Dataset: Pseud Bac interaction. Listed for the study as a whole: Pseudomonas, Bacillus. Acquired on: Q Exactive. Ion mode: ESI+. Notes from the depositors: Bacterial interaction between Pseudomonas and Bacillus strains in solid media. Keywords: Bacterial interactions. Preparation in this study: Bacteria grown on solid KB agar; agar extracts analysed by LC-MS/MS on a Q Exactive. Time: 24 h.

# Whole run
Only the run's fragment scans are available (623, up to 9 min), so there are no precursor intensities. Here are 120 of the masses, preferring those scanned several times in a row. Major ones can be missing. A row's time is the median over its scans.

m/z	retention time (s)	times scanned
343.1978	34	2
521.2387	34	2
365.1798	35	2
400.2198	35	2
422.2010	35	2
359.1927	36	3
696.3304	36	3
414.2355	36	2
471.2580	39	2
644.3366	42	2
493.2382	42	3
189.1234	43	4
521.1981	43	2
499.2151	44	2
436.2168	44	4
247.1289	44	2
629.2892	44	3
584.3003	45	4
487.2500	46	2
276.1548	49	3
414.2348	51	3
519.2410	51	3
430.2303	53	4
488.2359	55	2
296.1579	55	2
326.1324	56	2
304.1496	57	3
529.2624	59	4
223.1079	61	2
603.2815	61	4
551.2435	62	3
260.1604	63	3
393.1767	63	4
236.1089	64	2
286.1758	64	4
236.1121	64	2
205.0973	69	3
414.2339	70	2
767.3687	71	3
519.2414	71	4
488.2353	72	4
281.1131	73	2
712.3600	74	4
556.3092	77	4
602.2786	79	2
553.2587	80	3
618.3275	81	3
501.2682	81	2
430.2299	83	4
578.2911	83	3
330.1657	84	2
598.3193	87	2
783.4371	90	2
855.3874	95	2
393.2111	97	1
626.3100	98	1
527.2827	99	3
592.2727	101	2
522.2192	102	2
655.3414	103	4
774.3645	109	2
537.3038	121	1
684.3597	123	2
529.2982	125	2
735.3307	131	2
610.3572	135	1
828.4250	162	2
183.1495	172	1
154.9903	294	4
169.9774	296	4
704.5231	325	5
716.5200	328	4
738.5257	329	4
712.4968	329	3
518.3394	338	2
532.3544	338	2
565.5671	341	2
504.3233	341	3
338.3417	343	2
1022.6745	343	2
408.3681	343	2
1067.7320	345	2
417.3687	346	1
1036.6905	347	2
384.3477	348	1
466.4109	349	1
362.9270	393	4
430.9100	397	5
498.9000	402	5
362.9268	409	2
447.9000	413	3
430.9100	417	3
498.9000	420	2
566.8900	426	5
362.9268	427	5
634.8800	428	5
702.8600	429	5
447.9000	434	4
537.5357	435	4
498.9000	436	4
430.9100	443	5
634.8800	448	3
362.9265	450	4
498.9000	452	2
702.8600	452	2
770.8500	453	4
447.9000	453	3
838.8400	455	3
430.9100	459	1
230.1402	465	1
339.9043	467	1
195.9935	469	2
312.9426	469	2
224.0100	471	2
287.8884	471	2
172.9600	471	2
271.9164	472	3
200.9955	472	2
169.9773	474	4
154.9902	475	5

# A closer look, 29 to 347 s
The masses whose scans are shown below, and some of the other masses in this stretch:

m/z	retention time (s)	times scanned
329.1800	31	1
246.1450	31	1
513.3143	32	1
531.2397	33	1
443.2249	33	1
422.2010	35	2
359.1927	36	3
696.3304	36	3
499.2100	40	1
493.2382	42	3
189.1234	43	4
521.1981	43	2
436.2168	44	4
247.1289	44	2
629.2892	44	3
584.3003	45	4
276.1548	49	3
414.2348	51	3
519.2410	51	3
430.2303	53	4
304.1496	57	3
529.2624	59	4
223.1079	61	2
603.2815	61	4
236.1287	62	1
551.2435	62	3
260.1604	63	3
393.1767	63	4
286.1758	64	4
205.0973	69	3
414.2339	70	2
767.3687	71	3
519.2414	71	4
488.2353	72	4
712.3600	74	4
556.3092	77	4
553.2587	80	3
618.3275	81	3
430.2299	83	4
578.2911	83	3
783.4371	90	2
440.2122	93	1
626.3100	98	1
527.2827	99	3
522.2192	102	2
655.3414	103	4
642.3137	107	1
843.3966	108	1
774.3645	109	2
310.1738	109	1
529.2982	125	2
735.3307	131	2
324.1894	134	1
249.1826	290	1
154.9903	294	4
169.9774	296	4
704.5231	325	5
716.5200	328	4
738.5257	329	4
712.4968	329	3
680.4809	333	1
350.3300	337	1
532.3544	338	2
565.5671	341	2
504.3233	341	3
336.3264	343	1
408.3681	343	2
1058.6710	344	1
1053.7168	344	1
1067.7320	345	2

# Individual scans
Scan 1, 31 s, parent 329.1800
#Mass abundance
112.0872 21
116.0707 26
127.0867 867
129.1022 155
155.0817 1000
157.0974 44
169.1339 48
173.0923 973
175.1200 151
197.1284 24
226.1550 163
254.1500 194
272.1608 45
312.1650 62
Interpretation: Fragments with one fitting formula: 173.0923 C7H13N2O3+, 129.1022 C6H13N2O+, 127.0867 C6H11N2O+. Formula: undetermined. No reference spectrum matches.

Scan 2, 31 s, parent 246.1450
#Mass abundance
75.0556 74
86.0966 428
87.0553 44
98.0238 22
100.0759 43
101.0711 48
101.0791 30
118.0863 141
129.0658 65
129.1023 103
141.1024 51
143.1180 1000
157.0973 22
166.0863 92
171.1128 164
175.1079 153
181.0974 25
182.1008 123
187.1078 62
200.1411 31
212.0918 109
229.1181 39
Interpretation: Likely formula C10H19N3O4 ([M+H]+, ion C10H20N3O4+).
Fragment ions:
- 75.0556 = C2H7N2O+ (loss of C8H13NO3)
- 86.0966 = C5H12N+ (loss of C5H8N2O4)
- 87.0553 = C3H7N2O+ (loss of C7H13NO3)
- 100.0759 = C5H10NO+ (loss of C5H10N2O3)
- 101.0711 = C4H9N2O+ (loss of C6H11NO3)
- 118.0863 = C5H12NO2+ (loss of C5H8N2O2)
- 129.0658 = C5H9N2O2+ (loss of C5H11NO2)
- 129.1023 = C6H13N2O+ (loss of C4H7NO3)
- 141.1024 = C7H13N2O+ (loss of C3H7NO3)
- 143.1180 = C7H15N2O+ (loss of C3H5NO3)
- 166.0863 = C9H12NO2+
- 171.1128 = C8H15N2O2+ (loss of C2H5NO2)
- 175.1079 = C7H15N2O3+ (loss of C3H5NO)
- 187.1078 = C8H15N2O3+ (loss of C2H5NO)

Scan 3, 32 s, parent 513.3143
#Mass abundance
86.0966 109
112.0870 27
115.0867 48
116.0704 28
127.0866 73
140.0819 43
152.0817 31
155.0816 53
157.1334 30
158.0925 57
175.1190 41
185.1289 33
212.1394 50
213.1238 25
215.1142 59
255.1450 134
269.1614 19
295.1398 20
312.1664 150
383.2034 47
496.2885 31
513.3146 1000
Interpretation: Likely formula C22H40N8O6 ([M+H]+, ion C22H41N8O6+). Class: Polypeptides.
Fragment ions:
- 86.0966 = C5H12N+
- 112.0870 = C5H10N3+
- 115.0867 = C5H11N2O+
- 116.0704 = C5H10NO2+
- 127.0866 = C6H11N2O+
- 140.0819 = C6H10N3O+
- 152.0817 = C7H10N3O+
- 155.0816 = C7H11N2O2+
- 157.1334 = C8H17N2O+
- 158.0925 = C6H12N3O2+
- 175.1190 = C6H15N4O2+
- 185.1289 = C9H17N2O2+
- 212.1394 = C10H18N3O2+
- 213.1238 = C10H17N2O3+
- 215.1142 = C8H15N4O3+
- 255.1450 = C11H19N4O3+
- 269.1614 = C12H21N4O3+
- 295.1398 = C13H19N4O4+
- 312.1664 = C13H22N5O4+
- 383.2034 = C16H27N6O5+ (loss of C6H14N2O)
- 496.2885 = C22H38N7O6+ (loss of NH3)
- 513.3146 = C22H41N8O6+ precursor

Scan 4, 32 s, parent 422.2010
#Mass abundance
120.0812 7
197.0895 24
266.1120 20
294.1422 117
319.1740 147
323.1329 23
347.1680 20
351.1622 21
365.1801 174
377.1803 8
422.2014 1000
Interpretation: Likely formula C17H29N5O6 ([M+Na]+, ion C17H29N5NaO6+). Class: Polypeptides.
Fragment ions:
- 197.0895 = C7H14N2NaO3+
- 266.1120 = C10H17N3NaO4+ (loss of C7H12N2O2)
- 294.1422 = C12H21N3NaO4+ (loss of C5H8N2O2)
- 319.1740 = C14H24N4NaO3+ (loss of C3H5NO3)
- 323.1329 = C12H20N4NaO5+ (loss of C5H9NO)
- 347.1680 = C15H24N4NaO4+ (loss of C2H5NO2)
- 365.1801 = C15H26N4NaO5+ (loss of C2H3NO)
- 377.1803 = C16H26N4NaO5+ (loss of CH3NO)
- 422.2014 = C17H29N5NaO6+ precursor
Possible structures for C17H29N5O6 [M+Na]+ (probability):
- CC(NC(=O)C1CCCN1C(=O)CNC(=O)C(N)C(C)C)C(=O)NCC(=O)O (in silico): 21%
- not listed: 79%

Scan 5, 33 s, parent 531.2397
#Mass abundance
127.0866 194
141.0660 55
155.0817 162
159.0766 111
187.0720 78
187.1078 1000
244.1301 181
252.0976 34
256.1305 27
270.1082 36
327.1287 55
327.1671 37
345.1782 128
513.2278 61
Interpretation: Likely formula C21H34N6O10 ([M+H]+, ion C21H35N6O10+). Class: Polypeptides.
Fragment ions:
- 127.0866 = C6H11N2O+
- 141.0660 = C6H9N2O2+
- 155.0817 = C7H11N2O2+
- 159.0766 = C6H11N2O3+
- 187.1078 = C8H15N2O3+
- 244.1301 = C10H18N3O4+
- 327.1287 = C12H23O10+

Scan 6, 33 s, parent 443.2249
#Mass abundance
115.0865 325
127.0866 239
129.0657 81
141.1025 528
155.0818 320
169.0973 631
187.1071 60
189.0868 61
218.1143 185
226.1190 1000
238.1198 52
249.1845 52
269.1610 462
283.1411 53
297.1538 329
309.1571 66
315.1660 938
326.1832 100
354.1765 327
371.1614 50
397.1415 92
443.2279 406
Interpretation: Likely formula C18H30N6O7 ([M+H]+, ion C18H31N6O7+).
Fragment ions:
- 115.0865 = C5H11N2O+
- 127.0866 = C6H11N2O+
- 129.0657 = C5H9N2O2+
- 141.1025 = C7H13N2O+
- 155.0818 = C7H11N2O2+
- 169.0973 = C8H13N2O2+
- 187.1071 = C8H15N2O3+
- 189.0868 = C7H13N2O4+
- 218.1143 = C8H16N3O4+
- 226.1190 = C10H16N3O3+
- 269.1610 = C12H21N4O3+ (loss of C6H10N2O4)
- 283.1411 = C12H19N4O4+ (loss of C6H12N2O3)
- 315.1660 = C13H23N4O5+ (loss of C5H8N2O2)
- 326.1832 = C14H24N5O4+ (loss of C4H7NO3)
- 354.1765 = C15H24N5O5+ (loss of C3H7NO2)
- 443.2279 = C18H31N6O7+ precursor
Possible structures for C18H30N6O7 [M+H]+ (probability):
- CC(N)C(=O)NCC(=O)N1CCCC1C(=O)NC(C)C(=O)NCC(=O)NC(C)C(=O)O (in silico): 18%
- not listed: 82%

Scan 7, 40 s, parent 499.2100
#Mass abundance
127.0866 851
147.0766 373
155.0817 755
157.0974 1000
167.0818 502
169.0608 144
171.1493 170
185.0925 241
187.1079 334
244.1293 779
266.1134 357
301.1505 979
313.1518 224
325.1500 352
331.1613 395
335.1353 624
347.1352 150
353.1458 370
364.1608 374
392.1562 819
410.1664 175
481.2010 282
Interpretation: Fragments with one fitting formula: 171.1493 C9H19N2O+, 169.0608 C7H9N2O3+, 167.0818 C8H11N2O2+, 157.0974 C7H13N2O2+, 155.0817 C7H11N2O2+, 147.0766 C5H11N2O3+, 127.0866 C6H11N2O+. Formula: undetermined. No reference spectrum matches.

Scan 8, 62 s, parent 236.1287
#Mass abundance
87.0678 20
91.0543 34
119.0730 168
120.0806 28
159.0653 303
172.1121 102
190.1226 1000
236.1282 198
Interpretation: Likely formula C13H17NO3 ([M+H]+, ion C13H18NO3+). Class: Carboxylic acids and derivatives.
Fragment ions:
- 119.0730 = C8H9N+•
- 172.1121 = C12H14N+ (loss of CH2O2 + H2O)
- 190.1226 = C12H16NO+ (loss of CH2O2)
- 236.1282 = C13H18NO3+ precursor
Possible structures for C13H17NO3 [M+H]+ (probability):
- CC(=O)C(C)NC(Cc1ccccc1)C(=O)O (in silico): 19%
- not listed: 81%

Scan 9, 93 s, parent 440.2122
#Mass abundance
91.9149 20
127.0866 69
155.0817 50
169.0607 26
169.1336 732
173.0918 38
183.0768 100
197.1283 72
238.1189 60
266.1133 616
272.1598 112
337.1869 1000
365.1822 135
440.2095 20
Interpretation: Likely formula C19H29N5O7 ([M+H]+, ion C19H30N5O7+).
Fragment ions:
- 127.0866 = C6H11N2O+
- 155.0817 = C7H11N2O2+
- 169.1336 = C9H17N2O+
- 183.0768 = C8H11N2O3+
- 197.1283 = C10H17N2O2+
- 238.1189 = C11H16N3O3+
- 266.1133 = C12H16N3O4+ (loss of C7H14N2O3)
- 272.1598 = C12H22N3O4+ (loss of C7H8N2O3)
- 337.1869 = C16H25N4O4+ (loss of C3H5NO3)
- 365.1822 = C17H25N4O5+ (loss of C2H5NO2)
- 440.2095 = C19H30N5O7+ precursor
Possible structures for C19H29N5O7 [M+H]+ (probability):
- CC(C)C(NC(=O)C1CCCN1C(=O)CNC(=O)C1CCC(=O)N1)C(=O)NCC(=O)O (in silico): 22%
- not listed: 78%

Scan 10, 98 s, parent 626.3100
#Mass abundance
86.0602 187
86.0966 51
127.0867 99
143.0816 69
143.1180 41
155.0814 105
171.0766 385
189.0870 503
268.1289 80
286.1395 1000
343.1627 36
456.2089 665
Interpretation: Fragments with one fitting formula: 171.0766 C7H11N2O3+, 155.0814 C7H11N2O2+, 143.0816 C6H11N2O2+, 127.0867 C6H11N2O+, 86.0966 C5H12N+, 86.0602 C4H8NO+. Formula: undetermined. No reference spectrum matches.

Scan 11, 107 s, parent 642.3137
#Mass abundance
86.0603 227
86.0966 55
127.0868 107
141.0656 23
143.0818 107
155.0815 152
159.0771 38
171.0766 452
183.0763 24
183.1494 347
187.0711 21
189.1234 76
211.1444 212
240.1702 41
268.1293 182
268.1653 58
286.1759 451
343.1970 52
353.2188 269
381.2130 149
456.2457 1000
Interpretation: Fragments with one fitting formula: 171.0766 C7H11N2O3+, 155.0815 C7H11N2O2+, 143.0818 C6H11N2O2+, 127.0868 C6H11N2O+, 86.0966 C5H12N+, 86.0603 C4H8NO+. Tentative formulas, best first: C32H44N5O9+ 0.10. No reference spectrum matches.

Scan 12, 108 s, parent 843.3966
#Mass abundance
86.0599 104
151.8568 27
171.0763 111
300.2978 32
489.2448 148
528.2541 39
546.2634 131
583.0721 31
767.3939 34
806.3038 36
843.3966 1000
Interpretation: Tentative composition C36H56N10NaO12+. This ion alone may not settle the call.
Fragment ions:
- 86.0599 = C4H8NO+
- 171.0763 = C7H11N2O3+
- 843.3966 = C36H56N10NaO12+ precursor

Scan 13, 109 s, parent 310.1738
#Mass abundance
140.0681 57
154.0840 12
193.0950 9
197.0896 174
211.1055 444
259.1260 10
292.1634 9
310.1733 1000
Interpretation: Likely formula C13H25N3O4 ([M+Na]+, ion C13H25N3NaO4+).
Fragment ions:
- 140.0681 = C5H11NNaO2+ (loss of C8H14N2O2)
- 197.0896 = C7H14N2NaO3+ (loss of C6H11NO)
- 211.1055 = C8H16N2NaO3+ (loss of C5H9NO)
- 310.1733 = C13H25N3NaO4+ precursor
Possible structures for C13H25N3O4 [M+Na]+ (probability):
- Ile-Gly-Val, CCC(C)C(N)C(=O)NCC(=O)NC(C(=O)O)C(C)C: 15%
- not listed: 85%

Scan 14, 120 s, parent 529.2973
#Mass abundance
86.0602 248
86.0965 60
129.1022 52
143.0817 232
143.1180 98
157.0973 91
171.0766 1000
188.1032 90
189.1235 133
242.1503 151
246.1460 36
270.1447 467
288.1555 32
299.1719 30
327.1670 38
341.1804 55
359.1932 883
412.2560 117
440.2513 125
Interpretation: Likely formula C23H40N6O8 ([M+H]+, ion C23H41N6O8+). Class: Carboxylic acids and derivatives.
Fragment ions:
- 86.0602 = C4H8NO+
- 86.0965 = C5H12N+
- 129.1022 = C6H13N2O+
- 143.0817 = C6H11N2O2+
- 143.1180 = C7H15N2O+
- 157.0973 = C7H13N2O2+
- 171.0766 = C7H11N2O3+
- 188.1032 = C7H14N3O3+
- 189.1235 = C8H17N2O3+
- 242.1503 = C11H20N3O3+
- 270.1447 = C12H20N3O4+
- 359.1932 = C15H27N4O6+ (loss of C8H14N2O2)
- 412.2560 = C19H34N5O5+ (loss of C4H7NO3)
- 440.2513 = C20H34N5O6+ (loss of C3H7NO2)

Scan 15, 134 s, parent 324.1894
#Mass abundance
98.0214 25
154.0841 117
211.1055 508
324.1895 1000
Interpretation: Likely formula C14H27N3O4 ([M+Na]+, ion C14H27N3NaO4+).
Fragment ions:
- 98.0214 = C2H5NNaO2+
- 154.0841 = C6H13NNaO2+ (loss of C8H14N2O2)
- 211.1055 = C8H16N2NaO3+ (loss of C6H11NO)
- 324.1895 = C14H27N3NaO4+ precursor

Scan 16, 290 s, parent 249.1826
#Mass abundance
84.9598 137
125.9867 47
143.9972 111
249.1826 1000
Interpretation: Ion formula C14H26NaO2+; adduct and structure open. This ion alone may not settle the call.

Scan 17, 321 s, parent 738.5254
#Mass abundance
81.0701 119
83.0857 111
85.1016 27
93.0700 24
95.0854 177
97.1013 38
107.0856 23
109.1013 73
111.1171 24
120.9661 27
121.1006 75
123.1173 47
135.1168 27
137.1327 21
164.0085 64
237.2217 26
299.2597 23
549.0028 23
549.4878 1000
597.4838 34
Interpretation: Lipid: PG 32:1 (C38H73O10P, [M+NH4]+).
Fragment ions:
- 81.0701 = C6H9+
- 83.0857 = C6H11+
- 95.0854 = C7H11+
- 109.1013 = C8H13+
- 121.1006 = C9H13+
- 123.1173 = C9H15+
- 549.4878 = C35H65O4+

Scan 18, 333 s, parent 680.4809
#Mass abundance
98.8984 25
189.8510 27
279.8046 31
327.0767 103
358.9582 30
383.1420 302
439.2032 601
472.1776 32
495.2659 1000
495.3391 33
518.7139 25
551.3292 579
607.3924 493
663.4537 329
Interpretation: [M+NH4]+ of C42H63O4P: Tris(2,4-di-tert-butylphenyl)phosphate, CC(C)(C)c1ccc(OP(=O)(Oc2ccc(C(C)(C)C)cc2C(C)(C)C)Oc2ccc(C(C)(C)C)cc2C(C)(C)C)c(C(C)(C)C)c1, or an isomer much like it.
Fragment ions:
- 383.1420 = C22H24O4P+
- 439.2032 = C26H32O4P+
- 495.2659 = C30H40O4P+ (loss of C12H27N)
- 551.3292 = C34H48O4P+ (loss of C8H19N)
- 607.3924 = C38H56O4P+ (loss of C4H11N)
- 663.4537 = C42H64O4P+ (loss of NH3)
Possible structures for C42H63O4P [M+NH4]+ (probability):
- Tris(2,4-di-tert-butylphenyl)phosphate, CC(C)(C)c1ccc(OP(=O)(Oc2ccc(C(C)(C)C)cc2C(C)(C)C)Oc2ccc(C(C)(C)C)cc2C(C)(C)C)c(C(C)(C)C)c1: 42%
- not listed: 58%

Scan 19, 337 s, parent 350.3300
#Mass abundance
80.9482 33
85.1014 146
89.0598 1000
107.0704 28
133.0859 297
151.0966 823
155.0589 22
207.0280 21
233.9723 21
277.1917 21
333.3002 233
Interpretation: Fragments with one fitting formula: 133.0859 C6H13O3+, 89.0598 C4H9O2+, 85.1014 C6H13+. Formula: undetermined. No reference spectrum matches.

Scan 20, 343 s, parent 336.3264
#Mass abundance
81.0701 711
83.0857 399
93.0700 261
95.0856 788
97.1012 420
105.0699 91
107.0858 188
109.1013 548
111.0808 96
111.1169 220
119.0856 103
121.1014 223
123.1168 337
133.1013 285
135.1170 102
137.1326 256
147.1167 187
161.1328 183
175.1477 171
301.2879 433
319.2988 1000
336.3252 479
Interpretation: Ion formula C22H42NO+; adduct and structure open.
Fragment ions:
- 81.0701 = C6H9+
- 83.0857 = C6H11+
- 93.0700 = C7H9+
- 95.0856 = C7H11+
- 97.1012 = C7H13+
- 105.0699 = C8H9+
- 107.0858 = C8H11+
- 109.1013 = C8H13+
- 111.0808 = C7H11O+
- 111.1169 = C8H15+
- 119.0856 = C9H11+
- 121.1014 = C9H13+
- 123.1168 = C9H15+
- 133.1013 = C10H13+
- 135.1170 = C10H15+
- 137.1326 = C10H17+ (loss of C12H25NO)
- 147.1167 = C11H15+
- 161.1328 = C12H17+
- 175.1477 = C13H19+
- 319.2988 = C22H39O+ (loss of NH3)
- 336.3252 = C22H42NO+ precursor

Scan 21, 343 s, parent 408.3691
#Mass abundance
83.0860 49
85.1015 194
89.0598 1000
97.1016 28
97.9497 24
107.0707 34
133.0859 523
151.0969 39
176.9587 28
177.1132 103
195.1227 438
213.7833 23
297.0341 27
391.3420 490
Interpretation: Tentatively 2-[2-[2-(2-tetradecoxyethoxy)ethoxy]ethoxy]ethanol, CCCCCCCCCCCCCCOCCOCCOCCOCCO or a related isomer (C22H46O5, [M+NH4]+).
Fragment ions:
- 83.0860 = C6H11+
- 85.1015 = C6H13+
- 195.1227 = C8H19O5+
- 391.3420 = C22H47O5+ (loss of NH3)

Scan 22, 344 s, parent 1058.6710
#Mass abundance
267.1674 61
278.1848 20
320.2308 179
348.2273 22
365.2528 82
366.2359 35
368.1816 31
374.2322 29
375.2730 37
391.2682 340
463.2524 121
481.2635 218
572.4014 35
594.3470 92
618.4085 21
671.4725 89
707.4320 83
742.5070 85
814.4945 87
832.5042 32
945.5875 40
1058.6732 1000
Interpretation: Likely formula C53H93N7O13 ([M+Na]+, ion C53H93N7NaO13+).
Fragment ions:
- 278.1848 = C13H25N3NaO2+
- 320.2308 = C16H31N3NaO2+
- 1058.6732 = C53H93N7NaO13+ precursor

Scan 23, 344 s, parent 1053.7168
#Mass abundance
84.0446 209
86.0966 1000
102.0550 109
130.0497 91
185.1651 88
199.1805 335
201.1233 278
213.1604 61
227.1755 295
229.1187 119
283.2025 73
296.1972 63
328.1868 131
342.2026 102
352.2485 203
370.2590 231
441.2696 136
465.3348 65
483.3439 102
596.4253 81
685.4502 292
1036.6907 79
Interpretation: Comes out with scan 22, and the two masses fit one molecule, C53H93N7O13, as [M+Na]+ there and [M+NH4]+ here. Tentatively CCCCCCCCCCCCC1CC(=O)NC(CCC(=O)O)C(=O)NC(CC(C)C)C(=O)NC(CC(C)C)C(=O)NC(C(C)C)C(=O)NC(CC(=O)O)C(=O)NC(CC(C)C)C(=O)NC(CC(C)C)C(=O)O1 or a related isomer (C53H93N7O13, [M+NH4]+). Class: Peptidomimetics.
Fragment ions:
- 84.0446 = C4H6NO+
- 86.0966 = C5H12N+
- 102.0550 = C4H8NO2+
- 130.0497 = C5H8NO3+
- 185.1651 = C10H21N2O+
- 199.1805 = C11H23N2O+
- 201.1233 = C9H17N2O3+
- 213.1604 = C11H21N2O2+
- 227.1755 = C12H23N2O2+
- 229.1187 = C10H17N2O4+
- 283.2025 = C15H27N2O3+
- 296.1972 = C15H26N3O3+
- 328.1868 = C15H26N3O5+
- 1036.6907 = C53H94N7O13+ (loss of NH3)
Possible structures for C53H93N7O13 [M+NH4]+ (probability):
- CCCCCCCCCCCCC1CC(=O)NC(CCC(=O)O)C(=O)NC(CC(C)C)C(=O)NC(CC(C)C)C(=O)NC(C(C)C)C(=O)NC(CC(=O)O)C(=O)NC(CC(C)C)C(=O)NC(CC(C)C)C(=O)O1: 6%
- Surfactin C, CC(C)CCCCCCCCCC1CC(O)=NC(CCC(=O)O)C(O)=NC(CC(C)C)C(O)=NC(CC(C)C)C(O)=NC(C(C)C)C(O)=NC(CC(=O)O)C(O)=NC(CC(C)C)C(O)=NC(CC(C)C)C(=O)O1: 6%
- not listed: 88%

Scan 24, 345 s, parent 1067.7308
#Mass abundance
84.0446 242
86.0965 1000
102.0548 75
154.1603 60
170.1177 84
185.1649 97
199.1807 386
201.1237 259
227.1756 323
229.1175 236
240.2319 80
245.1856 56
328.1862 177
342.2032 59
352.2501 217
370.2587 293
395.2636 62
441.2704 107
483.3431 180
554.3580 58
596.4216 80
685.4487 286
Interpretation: Likely formula C54H95N7O13 ([M+NH4]+, ion C54H99N8O13+). Class: Peptidomimetics.
Fragment ions:
- 84.0446 = C4H6NO+
- 86.0965 = C5H12N+
- 102.0548 = C4H8NO2+
- 170.1177 = C9H16NO2+
- 185.1649 = C10H21N2O+
- 199.1807 = C11H23N2O+
- 201.1237 = C9H17N2O3+
- 227.1756 = C12H23N2O2+
- 229.1175 = C10H17N2O4+
- 240.2319 = C15H30NO+
- 245.1856 = C12H25N2O3+
- 328.1862 = C15H26N3O5+
- 352.2501 = C21H30N5+
- 370.2587 = C20H36NO5+
- 395.2636 = C19H39O8+
Possible structures for C54H95N7O13 [M+NH4]+ (probability):
- Surfactin D, CC(C)CCCCCCCCCCC1CC(=O)NC(CCC(=O)O)C(=O)NC(CC(C)C)C(=O)NC(CC(C)C)C(=O)NC(C(C)C)C(=O)NC(CC(=O)O)C(=O)NC(CC(C)C)C(=O)NC(CC(C)C)C(=O)O1: 10%
- not listed: 90%

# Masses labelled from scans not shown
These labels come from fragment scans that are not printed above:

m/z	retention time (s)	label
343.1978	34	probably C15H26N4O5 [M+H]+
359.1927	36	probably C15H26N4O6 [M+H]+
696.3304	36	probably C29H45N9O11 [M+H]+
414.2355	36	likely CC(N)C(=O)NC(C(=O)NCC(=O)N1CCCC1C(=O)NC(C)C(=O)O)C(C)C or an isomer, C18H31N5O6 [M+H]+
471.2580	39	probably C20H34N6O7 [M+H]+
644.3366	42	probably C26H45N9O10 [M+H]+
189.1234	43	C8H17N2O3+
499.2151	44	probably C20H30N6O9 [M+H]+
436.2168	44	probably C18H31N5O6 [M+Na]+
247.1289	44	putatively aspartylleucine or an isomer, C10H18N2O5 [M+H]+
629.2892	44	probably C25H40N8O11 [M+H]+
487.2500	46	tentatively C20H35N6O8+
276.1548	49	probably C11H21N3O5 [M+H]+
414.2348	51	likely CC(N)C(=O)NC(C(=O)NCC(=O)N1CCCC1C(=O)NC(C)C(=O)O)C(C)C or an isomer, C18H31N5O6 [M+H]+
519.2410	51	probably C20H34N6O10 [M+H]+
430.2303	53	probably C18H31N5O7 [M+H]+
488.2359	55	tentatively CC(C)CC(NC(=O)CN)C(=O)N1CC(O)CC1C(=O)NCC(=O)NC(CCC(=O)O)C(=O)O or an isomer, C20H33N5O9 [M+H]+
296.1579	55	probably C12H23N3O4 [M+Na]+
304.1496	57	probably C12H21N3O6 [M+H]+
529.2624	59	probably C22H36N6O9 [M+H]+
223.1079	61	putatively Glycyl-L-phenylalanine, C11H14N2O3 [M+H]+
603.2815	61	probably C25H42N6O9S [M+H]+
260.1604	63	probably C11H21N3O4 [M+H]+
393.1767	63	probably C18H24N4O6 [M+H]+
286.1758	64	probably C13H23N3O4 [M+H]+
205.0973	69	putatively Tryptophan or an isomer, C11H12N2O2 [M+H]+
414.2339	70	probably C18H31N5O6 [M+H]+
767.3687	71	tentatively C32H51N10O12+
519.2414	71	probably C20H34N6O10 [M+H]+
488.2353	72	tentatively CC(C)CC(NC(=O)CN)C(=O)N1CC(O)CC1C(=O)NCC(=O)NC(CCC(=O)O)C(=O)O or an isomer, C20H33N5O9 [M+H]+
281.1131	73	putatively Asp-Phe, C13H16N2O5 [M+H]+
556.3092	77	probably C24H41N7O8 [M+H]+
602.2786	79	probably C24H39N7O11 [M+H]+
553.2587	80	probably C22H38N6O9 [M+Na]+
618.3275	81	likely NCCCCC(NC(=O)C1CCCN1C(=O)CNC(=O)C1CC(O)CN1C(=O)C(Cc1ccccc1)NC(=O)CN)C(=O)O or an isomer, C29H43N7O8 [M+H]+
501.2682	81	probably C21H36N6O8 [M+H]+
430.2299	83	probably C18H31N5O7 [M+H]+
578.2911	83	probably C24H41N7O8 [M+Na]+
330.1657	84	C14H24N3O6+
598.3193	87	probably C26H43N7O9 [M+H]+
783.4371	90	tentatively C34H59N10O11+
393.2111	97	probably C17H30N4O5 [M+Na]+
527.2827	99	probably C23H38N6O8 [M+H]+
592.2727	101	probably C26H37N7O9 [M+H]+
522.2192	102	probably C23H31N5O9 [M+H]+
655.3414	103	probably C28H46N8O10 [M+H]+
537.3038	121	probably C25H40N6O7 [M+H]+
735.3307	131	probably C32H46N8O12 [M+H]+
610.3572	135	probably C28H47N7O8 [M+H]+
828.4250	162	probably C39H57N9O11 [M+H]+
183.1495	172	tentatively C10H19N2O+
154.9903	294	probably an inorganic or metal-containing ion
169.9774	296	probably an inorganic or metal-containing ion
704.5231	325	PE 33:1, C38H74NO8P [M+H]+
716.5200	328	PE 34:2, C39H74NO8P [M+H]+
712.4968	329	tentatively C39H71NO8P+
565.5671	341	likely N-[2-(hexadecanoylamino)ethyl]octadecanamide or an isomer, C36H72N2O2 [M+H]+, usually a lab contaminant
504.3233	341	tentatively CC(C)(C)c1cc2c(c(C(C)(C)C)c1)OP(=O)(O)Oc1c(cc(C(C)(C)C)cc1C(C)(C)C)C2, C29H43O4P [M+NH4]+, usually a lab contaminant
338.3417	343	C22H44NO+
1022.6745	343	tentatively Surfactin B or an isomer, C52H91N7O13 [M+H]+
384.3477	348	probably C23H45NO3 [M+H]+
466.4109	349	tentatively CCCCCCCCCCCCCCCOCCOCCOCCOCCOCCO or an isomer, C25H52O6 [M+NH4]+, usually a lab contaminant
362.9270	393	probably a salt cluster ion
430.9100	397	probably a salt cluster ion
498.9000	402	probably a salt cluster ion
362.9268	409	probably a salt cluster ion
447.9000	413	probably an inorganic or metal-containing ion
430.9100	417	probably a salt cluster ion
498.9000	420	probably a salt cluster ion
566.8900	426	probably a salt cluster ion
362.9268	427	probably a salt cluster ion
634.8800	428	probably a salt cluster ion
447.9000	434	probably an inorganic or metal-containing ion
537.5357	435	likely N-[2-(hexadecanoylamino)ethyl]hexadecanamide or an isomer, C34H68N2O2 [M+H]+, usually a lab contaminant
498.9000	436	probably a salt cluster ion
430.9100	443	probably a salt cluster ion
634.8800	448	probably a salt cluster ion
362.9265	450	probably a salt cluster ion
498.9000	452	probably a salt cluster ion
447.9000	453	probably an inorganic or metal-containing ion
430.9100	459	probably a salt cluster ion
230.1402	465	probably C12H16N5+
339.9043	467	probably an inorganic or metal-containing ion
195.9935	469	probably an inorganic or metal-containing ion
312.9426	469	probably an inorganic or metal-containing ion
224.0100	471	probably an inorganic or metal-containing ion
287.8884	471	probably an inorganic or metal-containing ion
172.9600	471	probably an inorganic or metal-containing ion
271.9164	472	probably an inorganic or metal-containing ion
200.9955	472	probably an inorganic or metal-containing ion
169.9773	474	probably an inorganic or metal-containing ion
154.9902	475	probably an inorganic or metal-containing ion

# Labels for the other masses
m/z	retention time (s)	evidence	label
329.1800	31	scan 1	unlabelled
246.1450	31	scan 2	probably C10H19N3O4 [M+H]+
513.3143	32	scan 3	probably C22H40N8O6 [M+H]+
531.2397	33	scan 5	probably C21H34N6O10 [M+H]+
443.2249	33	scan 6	probably C18H30N6O7 [M+H]+
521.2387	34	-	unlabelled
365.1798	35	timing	probably [M+Na]+ of the molecule that gives 343.1978 (C15H26N4O5)
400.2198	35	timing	probably [M+H]+ of the molecule that gives 422.2010 (C17H29N5O6)
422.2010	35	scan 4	probably C17H29N5O6 [M+Na]+
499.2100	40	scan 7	unlabelled
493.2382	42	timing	probably [M+Na]+ of the molecule that gives 471.2580 (C20H34N6O7)
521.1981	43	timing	probably [M+Na]+ of the molecule that gives 499.2151 (C20H30N6O9)
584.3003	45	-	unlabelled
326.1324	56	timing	probably [M+Na]+ of the molecule that gives 304.1496 (C12H21N3O6)
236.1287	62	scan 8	probably C13H17NO3 [M+H]+
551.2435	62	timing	probably [M+Na]+ of the molecule that gives 529.2624 (C22H36N6O9)
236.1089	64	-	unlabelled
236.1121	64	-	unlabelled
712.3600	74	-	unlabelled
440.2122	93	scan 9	probably C19H29N5O7 [M+H]+
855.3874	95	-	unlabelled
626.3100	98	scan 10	unlabelled
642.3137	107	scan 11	unlabelled
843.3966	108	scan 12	tentatively C36H56N10NaO12+
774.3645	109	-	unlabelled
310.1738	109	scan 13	probably C13H25N3O4 [M+Na]+
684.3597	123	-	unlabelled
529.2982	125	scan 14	probably C23H40N6O8 [M+H]+
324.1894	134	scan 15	probably C14H27N3O4 [M+Na]+
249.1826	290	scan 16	probably C14H26NaO2+
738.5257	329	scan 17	PG 32:1 or its isomer BMP, C38H73O10P [M+NH4]+
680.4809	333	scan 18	Tris(2,4-di-tert-butylphenyl)phosphate or an isomer, C42H63O4P [M+NH4]+, usually a lab contaminant
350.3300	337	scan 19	unlabelled
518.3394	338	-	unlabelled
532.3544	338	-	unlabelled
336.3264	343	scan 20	C22H42NO+
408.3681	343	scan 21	tentatively 2-[2-[2-(2-tetradecoxyethoxy)ethoxy]ethoxy]ethanol or an isomer, C22H46O5 [M+NH4]+, usually a lab contaminant
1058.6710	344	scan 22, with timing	probably [M+Na]+ of the molecule that gives 1053.7168 (C53H93N7O13)
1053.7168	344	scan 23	tentatively CCCCCCCCCCCCC1CC(=O)NC(CCC(=O)O)C(=O)NC(CC(C)C)C(=O)NC(CC(C)C)C(=O)NC(C(C)C)C(=O)NC(CC(=O)O)C(=O)NC(CC(C)C)C(=O)NC(CC(C)C)C(=O)O1 or an isomer, C53H93N7O13 [M+NH4]+
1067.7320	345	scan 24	probably C54H95N7O13 [M+NH4]+
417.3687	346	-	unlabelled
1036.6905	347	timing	probably [M+H]+ of the molecule that gives 1053.7168 (C53H93N7O13)
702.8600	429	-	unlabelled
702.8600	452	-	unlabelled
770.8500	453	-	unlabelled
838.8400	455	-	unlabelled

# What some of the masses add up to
- At 34 s, 2 masses probably come from one molecule, C15H26N4O5: 343.1978 [M+H]+ and 365.1798 [M+Na]+.
- At 35 s, 2 masses probably come from one molecule, C17H29N5O6: 422.2010 [M+Na]+ and 400.2198 [M+H]+.
- At 39 s, 2 masses probably come from one molecule, C20H34N6O7: 471.2580 [M+H]+ and 493.2382 [M+Na]+.
- At 44 s, 2 masses probably come from one molecule, C20H30N6O9: 499.2151 [M+H]+ and 521.1981 [M+Na]+.
- At 57 s, 2 masses probably come from one molecule, C12H21N3O6: 304.1496 [M+H]+ and 326.1324 [M+Na]+.
- At 59 s, 2 masses probably come from one molecule, C22H36N6O9: 529.2624 [M+H]+ and 551.2435 [M+Na]+.
- At 344 s, 3 masses probably come from one molecule, tentatively CCCCCCCCCCCCC1CC(=O)NC(CCC(=O)O)C(=O)NC(CC(C)C)C(=O)NC(CC(C)C)C(=O)NC(C(C)C)C(=O)NC(CC(=O)O)C(=O)NC(CC(C)C)C(=O)NC(CC(C)C)C(=O)O1 or an isomer (C53H93N7O13): 1053.7168 [M+NH4]+, 1036.6905 [M+H]+ and 1058.6710 [M+Na]+.